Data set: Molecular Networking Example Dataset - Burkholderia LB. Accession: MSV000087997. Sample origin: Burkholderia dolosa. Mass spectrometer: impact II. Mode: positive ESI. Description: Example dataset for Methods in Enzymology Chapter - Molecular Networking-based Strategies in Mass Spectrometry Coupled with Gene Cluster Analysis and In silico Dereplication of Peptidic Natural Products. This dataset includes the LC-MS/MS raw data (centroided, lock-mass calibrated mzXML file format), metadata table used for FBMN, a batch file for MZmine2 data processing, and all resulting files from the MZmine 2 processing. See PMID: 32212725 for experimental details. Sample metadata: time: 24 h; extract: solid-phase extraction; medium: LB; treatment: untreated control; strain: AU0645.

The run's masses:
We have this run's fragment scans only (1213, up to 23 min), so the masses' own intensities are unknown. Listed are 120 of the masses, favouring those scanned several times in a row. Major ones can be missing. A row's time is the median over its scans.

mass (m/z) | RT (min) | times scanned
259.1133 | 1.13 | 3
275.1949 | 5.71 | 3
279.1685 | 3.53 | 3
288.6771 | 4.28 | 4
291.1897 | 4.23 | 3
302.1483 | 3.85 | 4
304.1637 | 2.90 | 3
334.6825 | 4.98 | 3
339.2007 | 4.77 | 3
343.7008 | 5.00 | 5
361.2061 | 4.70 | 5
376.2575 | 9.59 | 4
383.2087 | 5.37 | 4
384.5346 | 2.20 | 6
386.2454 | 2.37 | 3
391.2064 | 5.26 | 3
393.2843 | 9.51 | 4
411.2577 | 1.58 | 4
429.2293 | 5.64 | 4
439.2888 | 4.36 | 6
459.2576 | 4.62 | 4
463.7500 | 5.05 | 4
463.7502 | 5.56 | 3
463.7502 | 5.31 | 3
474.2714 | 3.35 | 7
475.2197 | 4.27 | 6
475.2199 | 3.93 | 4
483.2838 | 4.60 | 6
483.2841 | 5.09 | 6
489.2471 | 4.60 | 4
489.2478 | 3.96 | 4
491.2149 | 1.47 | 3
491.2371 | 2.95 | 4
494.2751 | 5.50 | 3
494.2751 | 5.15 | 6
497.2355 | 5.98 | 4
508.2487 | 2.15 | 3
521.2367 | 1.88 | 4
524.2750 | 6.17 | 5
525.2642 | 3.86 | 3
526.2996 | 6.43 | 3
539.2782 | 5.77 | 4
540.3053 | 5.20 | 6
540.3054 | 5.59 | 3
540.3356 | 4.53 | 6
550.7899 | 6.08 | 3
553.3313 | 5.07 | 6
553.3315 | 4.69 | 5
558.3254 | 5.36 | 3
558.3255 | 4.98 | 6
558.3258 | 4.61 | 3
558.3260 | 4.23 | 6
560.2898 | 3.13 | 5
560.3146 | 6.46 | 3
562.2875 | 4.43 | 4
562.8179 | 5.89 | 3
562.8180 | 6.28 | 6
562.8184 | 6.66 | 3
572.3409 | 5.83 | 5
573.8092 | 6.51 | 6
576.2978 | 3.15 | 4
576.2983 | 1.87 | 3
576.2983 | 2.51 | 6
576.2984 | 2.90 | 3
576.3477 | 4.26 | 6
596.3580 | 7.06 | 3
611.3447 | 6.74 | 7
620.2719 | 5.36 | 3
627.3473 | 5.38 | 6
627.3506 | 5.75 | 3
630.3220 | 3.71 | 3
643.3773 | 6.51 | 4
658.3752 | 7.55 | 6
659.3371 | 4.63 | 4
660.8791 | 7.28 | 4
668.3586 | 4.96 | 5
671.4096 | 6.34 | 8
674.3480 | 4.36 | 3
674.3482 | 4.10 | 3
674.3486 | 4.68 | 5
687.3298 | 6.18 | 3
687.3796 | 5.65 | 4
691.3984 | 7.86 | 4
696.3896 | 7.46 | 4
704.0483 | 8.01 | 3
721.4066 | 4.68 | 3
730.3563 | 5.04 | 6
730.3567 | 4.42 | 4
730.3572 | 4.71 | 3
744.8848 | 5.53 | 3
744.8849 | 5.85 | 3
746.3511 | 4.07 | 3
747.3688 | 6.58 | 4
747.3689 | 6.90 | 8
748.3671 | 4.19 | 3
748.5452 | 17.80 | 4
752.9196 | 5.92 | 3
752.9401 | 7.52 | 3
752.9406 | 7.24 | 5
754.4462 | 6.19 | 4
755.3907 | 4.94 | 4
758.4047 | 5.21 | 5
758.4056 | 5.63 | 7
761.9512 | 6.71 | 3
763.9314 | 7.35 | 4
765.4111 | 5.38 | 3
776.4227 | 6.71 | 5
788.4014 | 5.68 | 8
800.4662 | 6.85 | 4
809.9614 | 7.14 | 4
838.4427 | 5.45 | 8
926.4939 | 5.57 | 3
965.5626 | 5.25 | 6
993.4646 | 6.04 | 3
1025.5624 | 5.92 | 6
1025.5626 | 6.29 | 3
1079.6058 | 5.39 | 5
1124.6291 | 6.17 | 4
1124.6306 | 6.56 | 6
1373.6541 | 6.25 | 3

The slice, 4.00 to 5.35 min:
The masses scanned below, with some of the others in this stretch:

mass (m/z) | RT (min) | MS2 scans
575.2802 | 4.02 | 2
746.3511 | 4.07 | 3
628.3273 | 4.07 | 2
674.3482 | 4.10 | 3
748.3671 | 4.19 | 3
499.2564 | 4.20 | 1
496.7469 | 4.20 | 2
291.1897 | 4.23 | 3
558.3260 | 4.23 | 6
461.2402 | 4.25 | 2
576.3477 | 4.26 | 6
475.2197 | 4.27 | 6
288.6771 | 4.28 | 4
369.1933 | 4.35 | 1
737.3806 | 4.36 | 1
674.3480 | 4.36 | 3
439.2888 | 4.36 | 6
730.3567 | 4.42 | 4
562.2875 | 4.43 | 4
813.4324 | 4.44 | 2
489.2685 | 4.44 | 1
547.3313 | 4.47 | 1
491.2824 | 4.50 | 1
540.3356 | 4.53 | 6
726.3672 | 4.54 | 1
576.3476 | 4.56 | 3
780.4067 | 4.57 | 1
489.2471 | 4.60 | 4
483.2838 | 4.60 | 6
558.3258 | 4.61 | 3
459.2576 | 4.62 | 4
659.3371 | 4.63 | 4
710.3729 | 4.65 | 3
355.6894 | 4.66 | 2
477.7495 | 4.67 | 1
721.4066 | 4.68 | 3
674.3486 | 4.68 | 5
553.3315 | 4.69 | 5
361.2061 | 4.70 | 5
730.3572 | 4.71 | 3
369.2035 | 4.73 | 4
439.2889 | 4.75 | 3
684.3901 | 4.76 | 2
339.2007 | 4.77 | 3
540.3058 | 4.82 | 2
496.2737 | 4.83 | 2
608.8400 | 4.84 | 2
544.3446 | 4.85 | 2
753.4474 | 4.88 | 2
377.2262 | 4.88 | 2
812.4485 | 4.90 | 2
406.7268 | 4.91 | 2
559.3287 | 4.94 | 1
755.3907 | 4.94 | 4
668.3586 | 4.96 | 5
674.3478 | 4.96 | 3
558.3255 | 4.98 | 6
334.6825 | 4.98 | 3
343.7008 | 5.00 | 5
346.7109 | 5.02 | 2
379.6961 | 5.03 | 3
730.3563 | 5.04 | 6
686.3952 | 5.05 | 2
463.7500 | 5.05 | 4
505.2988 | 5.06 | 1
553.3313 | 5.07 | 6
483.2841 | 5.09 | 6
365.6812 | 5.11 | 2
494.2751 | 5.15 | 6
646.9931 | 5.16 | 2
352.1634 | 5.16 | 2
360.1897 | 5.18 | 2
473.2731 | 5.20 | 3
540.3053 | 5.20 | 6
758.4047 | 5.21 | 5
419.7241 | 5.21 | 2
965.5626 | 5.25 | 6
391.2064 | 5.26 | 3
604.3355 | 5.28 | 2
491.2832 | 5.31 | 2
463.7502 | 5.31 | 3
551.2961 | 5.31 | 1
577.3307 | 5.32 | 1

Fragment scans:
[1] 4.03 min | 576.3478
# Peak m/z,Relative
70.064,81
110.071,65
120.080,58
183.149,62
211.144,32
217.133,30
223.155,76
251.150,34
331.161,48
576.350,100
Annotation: C28H46N7O6+; most likely C28H45N7O6 as [M+H]+. No structure assigned. Likely class: Polypeptides.
Peak formulas, by exact mass:
  m/z 576.350 precursor
  m/z 331.161 C13H23N4O6+
  m/z 217.133 C13H17N2O+
  m/z 211.144 C11H19N2O2+
  m/z 183.149 C10H19N2O+
  m/z 120.080 C8H10N+
  m/z 110.071 C5H8N3+
  m/z 70.064 C4H8N+

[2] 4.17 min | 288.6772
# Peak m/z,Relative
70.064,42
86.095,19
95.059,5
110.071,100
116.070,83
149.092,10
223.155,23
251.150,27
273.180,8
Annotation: By mass alone: 86.095 C5H12N+, 70.064 C4H8N+.

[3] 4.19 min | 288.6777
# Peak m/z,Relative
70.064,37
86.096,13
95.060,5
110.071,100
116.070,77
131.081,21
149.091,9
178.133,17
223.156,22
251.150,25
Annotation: By mass alone: 86.096 C5H12N+, 70.064 C4H8N+.

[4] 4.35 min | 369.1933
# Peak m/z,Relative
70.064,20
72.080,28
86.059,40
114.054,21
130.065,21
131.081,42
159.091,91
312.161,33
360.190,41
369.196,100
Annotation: By mass alone: 86.059 C4H8NO+, 72.080 C4H10N+, 70.064 C4H8N+.

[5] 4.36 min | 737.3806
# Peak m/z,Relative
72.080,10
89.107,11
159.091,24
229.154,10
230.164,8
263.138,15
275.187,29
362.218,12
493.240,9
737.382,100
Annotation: By mass alone: 89.107 C4H13N2+, 72.080 C4H10N+.

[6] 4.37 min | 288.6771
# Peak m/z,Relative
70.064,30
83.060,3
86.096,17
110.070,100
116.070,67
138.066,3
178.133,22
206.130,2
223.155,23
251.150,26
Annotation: By mass alone: 86.096 C5H12N+, 70.064 C4H8N+.

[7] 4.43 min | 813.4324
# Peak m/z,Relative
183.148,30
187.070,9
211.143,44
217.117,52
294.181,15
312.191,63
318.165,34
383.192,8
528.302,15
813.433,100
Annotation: C36H61N8O13+; most likely C36H60N8O13 as [M+H]+. No structure assigned.
Peak formulas, by exact mass:
  m/z 813.433 precursor
  m/z 294.181 C15H24N3O3+
  m/z 183.148 C10H19N2O+

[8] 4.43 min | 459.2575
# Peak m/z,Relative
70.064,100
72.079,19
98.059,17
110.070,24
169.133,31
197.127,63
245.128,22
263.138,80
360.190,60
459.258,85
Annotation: C24H35N4O5+; most likely C24H34N4O5 as [M+H]+. No structure assigned. Likely class: Polypeptides.
Peak formulas, by exact mass:
  m/z 459.258 precursor
  m/z 360.190 C19H26N3O4+
  m/z 263.138 C14H19N2O3+
  m/z 245.128 C14H17N2O2+
  m/z 197.127 C10H17N2O2+
  m/z 169.133 C9H17N2O+
  m/z 110.070 C5H8N3+
  m/z 98.059 C5H8NO+
  m/z 72.079 C4H10N+
  m/z 70.064 C4H8N+
Structure candidates for C24H34N4O5 [M+H]+, most likely first:
  CC(C)C(N)C(=O)N1CCCC1C(=O)NC(Cc1ccccc1)C(=O)N1CCCC1C(=O)O (in silico) 0.16
  CC(C)C(N)C(=O)N1CCCC1C(=O)N1CCCC1C(=O)NC(Cc1ccccc1)C(=O)O (in silico) 0.04
  none of these 0.80

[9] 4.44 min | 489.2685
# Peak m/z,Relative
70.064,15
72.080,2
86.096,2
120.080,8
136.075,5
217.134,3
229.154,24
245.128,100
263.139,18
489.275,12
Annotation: Tentatively CC(C)CC(N)C(=O)N1CCCC1C(=O)NC(Cc1ccc(O)cc1)C(=O)N1CCCC1C(=O)O or a related isomer (C25H36N4O6, [M+H]+).
Peak formulas, by exact mass:
  m/z 489.275 precursor
  m/z 263.139 C14H19N2O3+
  m/z 245.128 C14H17N2O2+
  m/z 229.154 C11H21N2O3+
  m/z 136.075 C8H10NO+
  m/z 120.080 C8H10N+
  m/z 70.064 C4H8N+
Structure candidates for C25H36N4O6 [M+H]+, most likely first:
  CC(C)CC(N)C(=O)N1CCCC1C(=O)NC(Cc1ccc(O)cc1)C(=O)N1CCCC1C(=O)O 0.19
  CCC(C)C(N)C(=O)N1CCCC1C(=O)NC(Cc1ccc(O)cc1)C(=O)N1CCCC1C(=O)O (in silico) 0.03
  none of these 0.78

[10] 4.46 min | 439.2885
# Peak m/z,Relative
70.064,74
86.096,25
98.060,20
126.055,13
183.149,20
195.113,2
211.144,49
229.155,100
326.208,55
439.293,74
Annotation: C22H39N4O5+; most likely C22H38N4O5 as [M+H]+. No structure assigned. Likely class: Polypeptides.
Peak formulas, by exact mass:
  m/z 439.293 precursor
  m/z 229.155 C11H21N2O3+
  m/z 211.144 C11H19N2O2+
  m/z 183.149 C10H19N2O+
  m/z 126.055 C6H8NO2+
  m/z 98.060 C5H8NO+
  m/z 86.096 C5H12N+
  m/z 70.064 C4H8N+
Structure candidates for C22H38N4O5 [M+H]+, most likely first:
  CC(C)CC(N)C(=O)N1CCCC1C(=O)N1CCCC1C(=O)NC(CC(C)C)C(=O)O 0.04
  CCC(C)C(NC(=O)C1CCCN1C(=O)C1CCCN1C(=O)C(N)CC(C)C)C(=O)O (in silico) 0.04
  CCC(C)C(N)C(=O)N1CCCC1C(=O)N1CCCC1C(=O)NC(C(=O)O)C(C)CC (in silico) 0.03
  CCC(C)C(N)C(=O)N1CCCC1C(=O)N1CCCC1C(=O)NC(CC(C)C)C(=O)O (in silico) 0.03
  none of these 0.86

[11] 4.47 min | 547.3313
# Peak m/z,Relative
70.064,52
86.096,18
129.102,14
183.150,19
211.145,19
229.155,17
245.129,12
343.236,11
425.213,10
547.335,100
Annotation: By mass alone: 86.096 C5H12N+, 70.064 C4H8N+.

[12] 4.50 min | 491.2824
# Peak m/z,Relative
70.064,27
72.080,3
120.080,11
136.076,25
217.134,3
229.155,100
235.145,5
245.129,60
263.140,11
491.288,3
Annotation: Composition C25H39N4O6+; not identified further.
Peak formulas, by exact mass:
  m/z 491.288 precursor
  m/z 263.140 C14H19N2O3+
  m/z 245.129 C14H17N2O2+
  m/z 235.145 C13H19N2O2+
  m/z 229.155 C11H21N2O3+
  m/z 136.076 C8H10NO+
  m/z 120.080 C8H10N+
  m/z 70.064 C4H8N+

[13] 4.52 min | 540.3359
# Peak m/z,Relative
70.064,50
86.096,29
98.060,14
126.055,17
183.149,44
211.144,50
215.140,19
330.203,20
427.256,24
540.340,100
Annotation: Tentatively CCC(C)C(N)C(=O)N1CCCC1C(=O)N1CCCC1C(=O)NC(CC(C)C)C(=O)NC(C(=O)O)C(C)O or a related isomer (C26H45N5O7, [M+H]+).
Peak formulas, by exact mass:
  m/z 540.340 precursor
  m/z 215.140 C10H19N2O3+
  m/z 211.144 C11H19N2O2+
  m/z 183.149 C10H19N2O+
  m/z 126.055 C6H8NO2+
  m/z 98.060 C5H8NO+
  m/z 86.096 C5H12N+
  m/z 70.064 C4H8N+
Structure candidates for C26H45N5O7 [M+H]+, most likely first:
  CCC(C)C(N)C(=O)N1CCCC1C(=O)N1CCCC1C(=O)NC(CC(C)C)C(=O)NC(C(=O)O)C(C)O 0.28
  CCC(C)C(N)C(=O)N1CCCC1C(=O)N1CCCC1C(=O)NC(C(=O)NC(C(=O)O)C(C)O)C(C)CC (in silico) 0.03
  CC(C)CC(N)C(=O)N1CCCC1C(=O)N1CCCC1C(=O)NC(CC(C)C)C(=O)NC(C(=O)O)C(C)O (in silico) 0.03
  none of these 0.66

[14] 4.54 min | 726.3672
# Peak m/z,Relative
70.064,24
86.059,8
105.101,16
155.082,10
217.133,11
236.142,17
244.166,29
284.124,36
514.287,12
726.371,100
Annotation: By mass alone: 105.101 C4H13N2O+, 86.059 C4H8NO+, 70.064 C4H8N+.

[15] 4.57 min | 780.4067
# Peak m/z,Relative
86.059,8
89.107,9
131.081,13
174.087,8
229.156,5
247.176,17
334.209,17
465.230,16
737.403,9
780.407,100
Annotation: Tentative composition C31H58N9O14+. This scan alone may not settle the call.
Peak formulas, by exact mass:
  m/z 780.407 precursor
  m/z 737.403 C30H57N8O13+
  m/z 247.176 C10H23N4O3+
  m/z 174.087 C6H12N3O3+
  m/z 131.081 C5H11N2O2+
  m/z 89.107 C4H13N2+
  m/z 86.059 C4H8NO+

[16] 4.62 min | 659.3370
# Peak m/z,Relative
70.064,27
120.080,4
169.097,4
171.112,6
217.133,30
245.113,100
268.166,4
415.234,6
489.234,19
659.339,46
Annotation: [M+H]+ of C32H46N6O9; probably CC(NC(=O)C(N)C(C)C)C(=O)N1CCCC1C(=O)NC(Cc1ccccc1)C(=O)N1CCCC1C(=O)NC(CCC(=O)O)C(=O)O or a near isomer. Likely class: Carboxylic acids and derivatives.
Peak formulas, by exact mass:
  m/z 659.339 precursor
  m/z 268.166 C13H22N3O3+
  m/z 217.133 C13H17N2O+
  m/z 171.112 C8H15N2O2+
  m/z 169.097 C8H13N2O2+
  m/z 120.080 C8H10N+
  m/z 70.064 C4H8N+

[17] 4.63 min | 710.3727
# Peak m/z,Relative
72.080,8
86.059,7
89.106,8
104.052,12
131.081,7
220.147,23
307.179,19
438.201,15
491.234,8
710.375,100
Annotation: C29H56N7O11S+; most likely C29H55N7O11S as [M+H]+. No structure assigned.
Peak formulas, by exact mass:
  m/z 710.375 precursor
  m/z 438.201 C16H32N5O7S+
  m/z 220.147 C9H22N3OS+
  m/z 131.081 C5H11N2O2+
  m/z 104.052 C4H10NS+
  m/z 89.106 C4H13N2+
  m/z 86.059 C4H8NO+
  m/z 72.080 C4H10N+

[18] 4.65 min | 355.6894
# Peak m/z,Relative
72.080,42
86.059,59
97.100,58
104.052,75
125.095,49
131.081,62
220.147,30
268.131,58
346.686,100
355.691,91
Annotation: By mass alone: 97.100 C7H13+, 86.059 C4H8NO+, 72.080 C4H10N+.

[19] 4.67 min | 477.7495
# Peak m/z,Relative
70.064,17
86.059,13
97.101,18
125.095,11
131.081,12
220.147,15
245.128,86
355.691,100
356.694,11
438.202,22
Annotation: By mass alone: 97.101 C7H13+, 86.059 C4H8NO+, 70.064 C4H8N+.

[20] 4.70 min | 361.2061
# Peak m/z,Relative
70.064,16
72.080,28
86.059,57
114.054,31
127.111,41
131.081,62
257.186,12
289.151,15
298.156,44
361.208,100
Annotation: Tentative composition C15H29N4O6+. This spectrum alone may not be enough to confirm it.
Peak formulas, by exact mass:
  m/z 361.208 precursor
  m/z 289.151 C11H21N4O5+
  m/z 257.186 C13H25N2O3+
  m/z 131.081 C5H11N2O2+
  m/z 127.111 C8H15O+
  m/z 114.054 C5H8NO2+
  m/z 86.059 C4H8NO+
  m/z 72.080 C4H10N+
  m/z 70.064 C4H8N+
Structure candidates for C15H28N4O6 [M+H]+, most likely first:
  Lys-Val-Asp, CC(C)C(NC(=O)C(N)CCCCN)C(=O)NC(CC(=O)O)C(=O)O 0.11
  none of these 0.89

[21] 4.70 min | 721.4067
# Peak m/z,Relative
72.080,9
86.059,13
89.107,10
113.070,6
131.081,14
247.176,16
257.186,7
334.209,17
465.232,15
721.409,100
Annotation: Tentative composition C30H57N8O12+.
Peak formulas, by exact mass:
  m/z 721.409 precursor
  m/z 257.186 C13H25N2O3+
  m/z 247.176 C10H23N4O3+
  m/z 131.081 C5H11N2O2+
  m/z 113.070 C5H9N2O+
  m/z 89.107 C4H13N2+
  m/z 86.059 C4H8NO+
  m/z 72.080 C4H10N+

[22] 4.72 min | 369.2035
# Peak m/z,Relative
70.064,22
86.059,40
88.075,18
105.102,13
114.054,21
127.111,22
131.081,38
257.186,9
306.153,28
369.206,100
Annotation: By mass alone: 105.102 C4H13N2O+, 88.075 C4H10NO+, 86.059 C4H8NO+, 70.064 C4H8N+.

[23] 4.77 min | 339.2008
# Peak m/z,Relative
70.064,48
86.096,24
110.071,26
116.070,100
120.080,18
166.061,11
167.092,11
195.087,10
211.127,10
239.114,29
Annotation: By mass alone: 116.070 C5H10NO2+, 86.096 C5H12N+, 70.064 C4H8N+.

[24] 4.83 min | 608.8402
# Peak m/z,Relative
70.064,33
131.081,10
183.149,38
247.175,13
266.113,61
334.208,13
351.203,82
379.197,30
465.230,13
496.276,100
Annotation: By mass alone: 70.064 C4H8N+.

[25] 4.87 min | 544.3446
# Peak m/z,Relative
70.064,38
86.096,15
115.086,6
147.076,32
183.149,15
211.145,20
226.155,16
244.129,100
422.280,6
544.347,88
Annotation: By mass alone: 115.086 C5H11N2O+, 86.096 C5H12N+, 70.064 C4H8N+.

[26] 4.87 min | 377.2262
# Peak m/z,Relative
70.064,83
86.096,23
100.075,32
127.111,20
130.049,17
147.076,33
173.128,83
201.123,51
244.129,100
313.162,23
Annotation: Tentative composition C17H33N2O7+. This spectrum alone may not be enough to confirm it.
Peak formulas, by exact mass:
  m/z 313.162 C16H25O6+
  m/z 201.123 C9H17N2O3+
  m/z 173.128 C8H17N2O2+
  m/z 147.076 C5H11N2O3+
  m/z 130.049 C5H8NO3+
  m/z 127.111 C8H15O+
  m/z 100.075 C5H10NO+
  m/z 86.096 C5H12N+
  m/z 70.064 C4H8N+

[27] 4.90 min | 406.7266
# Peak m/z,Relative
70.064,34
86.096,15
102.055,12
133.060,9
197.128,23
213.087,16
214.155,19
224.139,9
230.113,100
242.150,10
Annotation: By mass alone: 102.055 C4H8NO2+, 86.096 C5H12N+, 70.064 C4H8N+.

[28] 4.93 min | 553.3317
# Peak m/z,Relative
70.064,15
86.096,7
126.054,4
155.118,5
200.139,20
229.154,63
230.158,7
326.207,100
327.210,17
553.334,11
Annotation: Tentatively CCC(C)C(NC(=O)C(N)CC(N)=O)C(=O)N1CCCC1C(=O)N1CCCC1C(=O)NC(CC(C)C)C(=O)O or a related isomer (C26H44N6O7, [M+H]+). Likely class: Polypeptides.
Peak formulas, by exact mass:
  m/z 553.334 precursor
  m/z 326.207 C16H28N3O4+
  m/z 229.154 C11H21N2O3+
  m/z 200.139 C9H18N3O2+
  m/z 155.118 C8H15N2O+
  m/z 126.054 C6H8NO2+
  m/z 86.096 C5H12N+
  m/z 70.064 C4H8N+

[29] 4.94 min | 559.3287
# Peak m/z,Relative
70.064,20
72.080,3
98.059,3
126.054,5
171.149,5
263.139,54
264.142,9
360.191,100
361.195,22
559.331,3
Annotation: Tentatively CC(C)C(N)C(=O)NC(C(=O)N1CCCC1C(=O)N1CCCC1C(=O)NC(Cc1ccccc1)C(=O)O)C(C)C or a related isomer (C29H43N5O6, [M+H]+). Likely class: Polypeptides. What was isolated is the M+1 isotope of that ion.

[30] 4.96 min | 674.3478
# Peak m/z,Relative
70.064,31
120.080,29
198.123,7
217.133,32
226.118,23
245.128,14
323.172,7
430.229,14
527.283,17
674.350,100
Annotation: [M+H]+ of C32H47N7O9; probably CC(C)C(NC(=O)C(CO)NC(=O)C(CCC(N)=O)NC(=O)C1CCCN1C(=O)C1CCCN1C(=O)C(N)Cc1ccccc1)C(=O)O or a near isomer. Likely class: Polypeptides.
Peak formulas, by exact mass:
  m/z 674.350 precursor
  m/z 245.128 C14H17N2O2+
  m/z 226.118 C10H16N3O3+
  m/z 217.133 C13H17N2O+
  m/z 198.123 C9H16N3O2+
  m/z 120.080 C8H10N+
  m/z 70.064 C4H8N+

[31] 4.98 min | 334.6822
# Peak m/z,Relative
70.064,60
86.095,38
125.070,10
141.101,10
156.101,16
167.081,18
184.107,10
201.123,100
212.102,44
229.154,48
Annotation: By mass alone: 86.095 C5H12N+, 70.064 C4H8N+.

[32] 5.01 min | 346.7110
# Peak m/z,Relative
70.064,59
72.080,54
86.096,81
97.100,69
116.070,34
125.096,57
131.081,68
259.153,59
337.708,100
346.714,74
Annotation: By mass alone: 116.070 C5H10NO2+, 97.100 C7H13+, 86.096 C5H12N+, 72.080 C4H10N+, 70.064 C4H8N+.

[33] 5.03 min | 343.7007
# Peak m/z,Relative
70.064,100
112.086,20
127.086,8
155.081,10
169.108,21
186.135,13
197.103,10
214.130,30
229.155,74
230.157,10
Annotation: By mass alone: 70.064 C4H8N+.

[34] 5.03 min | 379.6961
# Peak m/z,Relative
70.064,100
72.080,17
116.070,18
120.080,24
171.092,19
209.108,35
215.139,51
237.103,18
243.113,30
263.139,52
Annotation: By mass alone: 116.070 C5H10NO2+, 72.080 C4H10N+, 70.064 C4H8N+.

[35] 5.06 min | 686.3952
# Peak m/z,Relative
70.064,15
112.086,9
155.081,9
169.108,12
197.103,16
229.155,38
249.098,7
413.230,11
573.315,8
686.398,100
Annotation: Tentatively CCC(C)C(NC(=O)C1CCCN1C(=O)C(Cc1ccccc1)NC(=O)C1CCCN1C(=O)CNC(=O)C(N)CCCNC(=N)N)C(=O)O or a related isomer (C33H51N9O7, [M+H]+). Likely class: Polypeptides.
Peak formulas, by exact mass:
  m/z 686.398 precursor
  m/z 229.155 C11H21N2O3+
  m/z 169.108 C7H13N4O+
  m/z 155.081 C7H11N2O2+
  m/z 112.086 C5H10N3+
  m/z 70.064 C4H8N+

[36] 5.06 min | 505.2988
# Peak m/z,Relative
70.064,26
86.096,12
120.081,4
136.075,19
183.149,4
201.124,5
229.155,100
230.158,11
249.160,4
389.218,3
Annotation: Tentatively CCC(C)C(NC(=O)C1CCCN1C(=O)C(NC(=O)C(N)Cc1ccc(O)cc1)C(C)CC)C(=O)O or a related isomer (C26H40N4O6, [M+H]+).
Peak formulas, by exact mass:
  m/z 249.160 C14H21N2O2+
  m/z 229.155 C11H21N2O3+
  m/z 201.124 C9H17N2O3+
  m/z 136.075 C8H10NO+
  m/z 86.096 C5H12N+
  m/z 70.064 C4H8N+

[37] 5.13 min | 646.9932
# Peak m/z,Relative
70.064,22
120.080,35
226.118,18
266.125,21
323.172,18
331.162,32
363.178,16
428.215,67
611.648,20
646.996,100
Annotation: By mass alone: 70.064 C4H8N+.

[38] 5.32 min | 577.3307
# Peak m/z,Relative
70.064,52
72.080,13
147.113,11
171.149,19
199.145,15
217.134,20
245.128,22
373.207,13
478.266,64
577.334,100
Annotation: By mass alone: 72.080 C4H10N+, 70.064 C4H8N+.

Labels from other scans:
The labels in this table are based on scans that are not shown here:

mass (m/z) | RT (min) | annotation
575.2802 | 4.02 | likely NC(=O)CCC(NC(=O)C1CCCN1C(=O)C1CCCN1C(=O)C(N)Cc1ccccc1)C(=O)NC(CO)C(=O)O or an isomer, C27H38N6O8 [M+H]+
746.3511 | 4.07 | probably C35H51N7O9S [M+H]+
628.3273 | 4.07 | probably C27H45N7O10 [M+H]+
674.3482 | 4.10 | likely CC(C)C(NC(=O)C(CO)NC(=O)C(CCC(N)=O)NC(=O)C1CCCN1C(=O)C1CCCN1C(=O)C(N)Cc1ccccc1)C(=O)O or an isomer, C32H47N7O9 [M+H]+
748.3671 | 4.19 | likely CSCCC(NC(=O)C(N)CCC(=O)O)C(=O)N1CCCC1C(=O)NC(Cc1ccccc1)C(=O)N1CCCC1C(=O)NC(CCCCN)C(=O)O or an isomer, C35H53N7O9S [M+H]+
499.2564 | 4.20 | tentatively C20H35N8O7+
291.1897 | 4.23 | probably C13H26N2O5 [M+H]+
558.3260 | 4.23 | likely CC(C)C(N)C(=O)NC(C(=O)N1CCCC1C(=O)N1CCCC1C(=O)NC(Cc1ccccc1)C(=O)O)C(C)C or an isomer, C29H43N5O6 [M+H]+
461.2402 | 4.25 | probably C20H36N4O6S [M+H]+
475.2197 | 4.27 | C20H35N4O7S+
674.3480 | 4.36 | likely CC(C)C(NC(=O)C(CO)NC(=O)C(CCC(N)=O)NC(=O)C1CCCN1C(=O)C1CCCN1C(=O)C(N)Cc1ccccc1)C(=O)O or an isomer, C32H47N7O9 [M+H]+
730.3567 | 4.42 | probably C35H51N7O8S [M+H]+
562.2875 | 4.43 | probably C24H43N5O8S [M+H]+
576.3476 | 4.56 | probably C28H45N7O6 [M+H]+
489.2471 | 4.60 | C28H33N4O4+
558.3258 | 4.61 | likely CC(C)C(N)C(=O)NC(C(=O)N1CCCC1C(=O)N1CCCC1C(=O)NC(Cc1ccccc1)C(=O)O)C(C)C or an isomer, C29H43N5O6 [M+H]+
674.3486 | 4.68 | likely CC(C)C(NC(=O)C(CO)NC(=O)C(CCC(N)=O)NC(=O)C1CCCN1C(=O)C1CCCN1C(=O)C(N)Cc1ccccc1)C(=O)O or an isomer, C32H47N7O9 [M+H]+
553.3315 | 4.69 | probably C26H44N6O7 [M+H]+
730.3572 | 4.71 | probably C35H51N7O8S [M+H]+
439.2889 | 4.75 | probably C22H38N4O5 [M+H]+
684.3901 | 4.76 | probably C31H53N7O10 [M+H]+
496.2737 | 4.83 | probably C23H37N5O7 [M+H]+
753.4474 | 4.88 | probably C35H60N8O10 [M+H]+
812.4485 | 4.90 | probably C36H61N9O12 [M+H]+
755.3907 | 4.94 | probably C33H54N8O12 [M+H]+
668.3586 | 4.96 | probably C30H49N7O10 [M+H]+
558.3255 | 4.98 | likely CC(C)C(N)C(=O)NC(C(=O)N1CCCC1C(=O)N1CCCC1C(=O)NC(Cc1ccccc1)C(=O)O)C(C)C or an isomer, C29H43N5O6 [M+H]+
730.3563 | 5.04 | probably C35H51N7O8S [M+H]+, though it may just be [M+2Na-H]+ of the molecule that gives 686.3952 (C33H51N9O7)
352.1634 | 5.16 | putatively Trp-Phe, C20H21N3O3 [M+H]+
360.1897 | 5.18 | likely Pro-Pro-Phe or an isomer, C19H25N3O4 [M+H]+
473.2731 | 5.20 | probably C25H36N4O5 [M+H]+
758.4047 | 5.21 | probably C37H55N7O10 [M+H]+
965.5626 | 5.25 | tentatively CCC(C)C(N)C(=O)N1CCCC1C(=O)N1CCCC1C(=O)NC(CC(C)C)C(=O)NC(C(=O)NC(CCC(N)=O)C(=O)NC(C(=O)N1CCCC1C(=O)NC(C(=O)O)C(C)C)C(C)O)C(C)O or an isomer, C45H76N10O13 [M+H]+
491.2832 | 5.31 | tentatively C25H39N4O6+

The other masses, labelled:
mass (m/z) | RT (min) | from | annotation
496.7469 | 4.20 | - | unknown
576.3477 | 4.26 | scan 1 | probably C28H45N7O6 [M+H]+
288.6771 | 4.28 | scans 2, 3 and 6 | unknown
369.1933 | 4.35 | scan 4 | unknown
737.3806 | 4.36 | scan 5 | unknown
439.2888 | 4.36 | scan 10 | probably C22H38N4O5 [M+H]+
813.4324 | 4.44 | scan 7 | probably C36H60N8O13 [M+H]+
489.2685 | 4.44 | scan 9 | tentatively CC(C)CC(N)C(=O)N1CCCC1C(=O)NC(Cc1ccc(O)cc1)C(=O)N1CCCC1C(=O)O or an isomer, C25H36N4O6 [M+H]+
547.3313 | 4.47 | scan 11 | unknown
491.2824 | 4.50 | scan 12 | C25H39N4O6+
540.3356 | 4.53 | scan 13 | tentatively CCC(C)C(N)C(=O)N1CCCC1C(=O)N1CCCC1C(=O)NC(CC(C)C)C(=O)NC(C(=O)O)C(C)O or an isomer, C26H45N5O7 [M+H]+
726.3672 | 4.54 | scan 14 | unknown
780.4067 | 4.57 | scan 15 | tentatively C31H58N9O14+
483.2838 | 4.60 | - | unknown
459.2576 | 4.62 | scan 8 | probably C24H34N4O5 [M+H]+
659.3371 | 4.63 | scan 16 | likely CC(NC(=O)C(N)C(C)C)C(=O)N1CCCC1C(=O)NC(Cc1ccccc1)C(=O)N1CCCC1C(=O)NC(CCC(=O)O)C(=O)O or an isomer, C32H46N6O9 [M+H]+
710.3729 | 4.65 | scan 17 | probably C29H55N7O11S [M+H]+
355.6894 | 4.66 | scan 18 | unknown
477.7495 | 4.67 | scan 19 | unknown
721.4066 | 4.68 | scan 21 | tentatively C30H57N8O12+
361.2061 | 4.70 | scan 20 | tentatively C15H29N4O6+
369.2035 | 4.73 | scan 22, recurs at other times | unknown (perhaps background, or a peak's tail)
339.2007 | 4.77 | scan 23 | unknown
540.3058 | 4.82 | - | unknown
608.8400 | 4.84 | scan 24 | unknown
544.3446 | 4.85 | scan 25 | unknown
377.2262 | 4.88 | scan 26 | tentatively C17H33N2O7+
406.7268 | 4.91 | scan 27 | unknown
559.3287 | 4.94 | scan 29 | perhaps an isotope peak of C29H44N5O6+
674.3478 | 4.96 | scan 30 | likely CC(C)C(NC(=O)C(CO)NC(=O)C(CCC(N)=O)NC(=O)C1CCCN1C(=O)C1CCCN1C(=O)C(N)Cc1ccccc1)C(=O)O or an isomer, C32H47N7O9 [M+H]+
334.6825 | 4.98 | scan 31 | unknown
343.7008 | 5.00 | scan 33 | unknown
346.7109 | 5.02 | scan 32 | unknown
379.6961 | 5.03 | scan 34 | unknown
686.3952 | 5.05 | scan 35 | tentatively CCC(C)C(NC(=O)C1CCCN1C(=O)C(Cc1ccccc1)NC(=O)C1CCCN1C(=O)CNC(=O)C(N)CCCNC(=N)N)C(=O)O or an isomer, C33H51N9O7 [M+H]+
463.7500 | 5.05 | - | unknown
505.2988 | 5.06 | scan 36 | tentatively CCC(C)C(NC(=O)C1CCCN1C(=O)C(NC(=O)C(N)Cc1ccc(O)cc1)C(C)CC)C(=O)O or an isomer, C26H40N4O6 [M+H]+
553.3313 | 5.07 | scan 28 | tentatively CCC(C)C(NC(=O)C(N)CC(N)=O)C(=O)N1CCCC1C(=O)N1CCCC1C(=O)NC(CC(C)C)C(=O)O or an isomer, C26H44N6O7 [M+H]+
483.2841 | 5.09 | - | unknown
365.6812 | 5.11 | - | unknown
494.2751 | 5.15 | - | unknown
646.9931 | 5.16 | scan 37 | unknown
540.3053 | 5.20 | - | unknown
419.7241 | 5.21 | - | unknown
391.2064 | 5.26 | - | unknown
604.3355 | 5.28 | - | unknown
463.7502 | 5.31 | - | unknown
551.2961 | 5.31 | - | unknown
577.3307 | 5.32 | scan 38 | unknown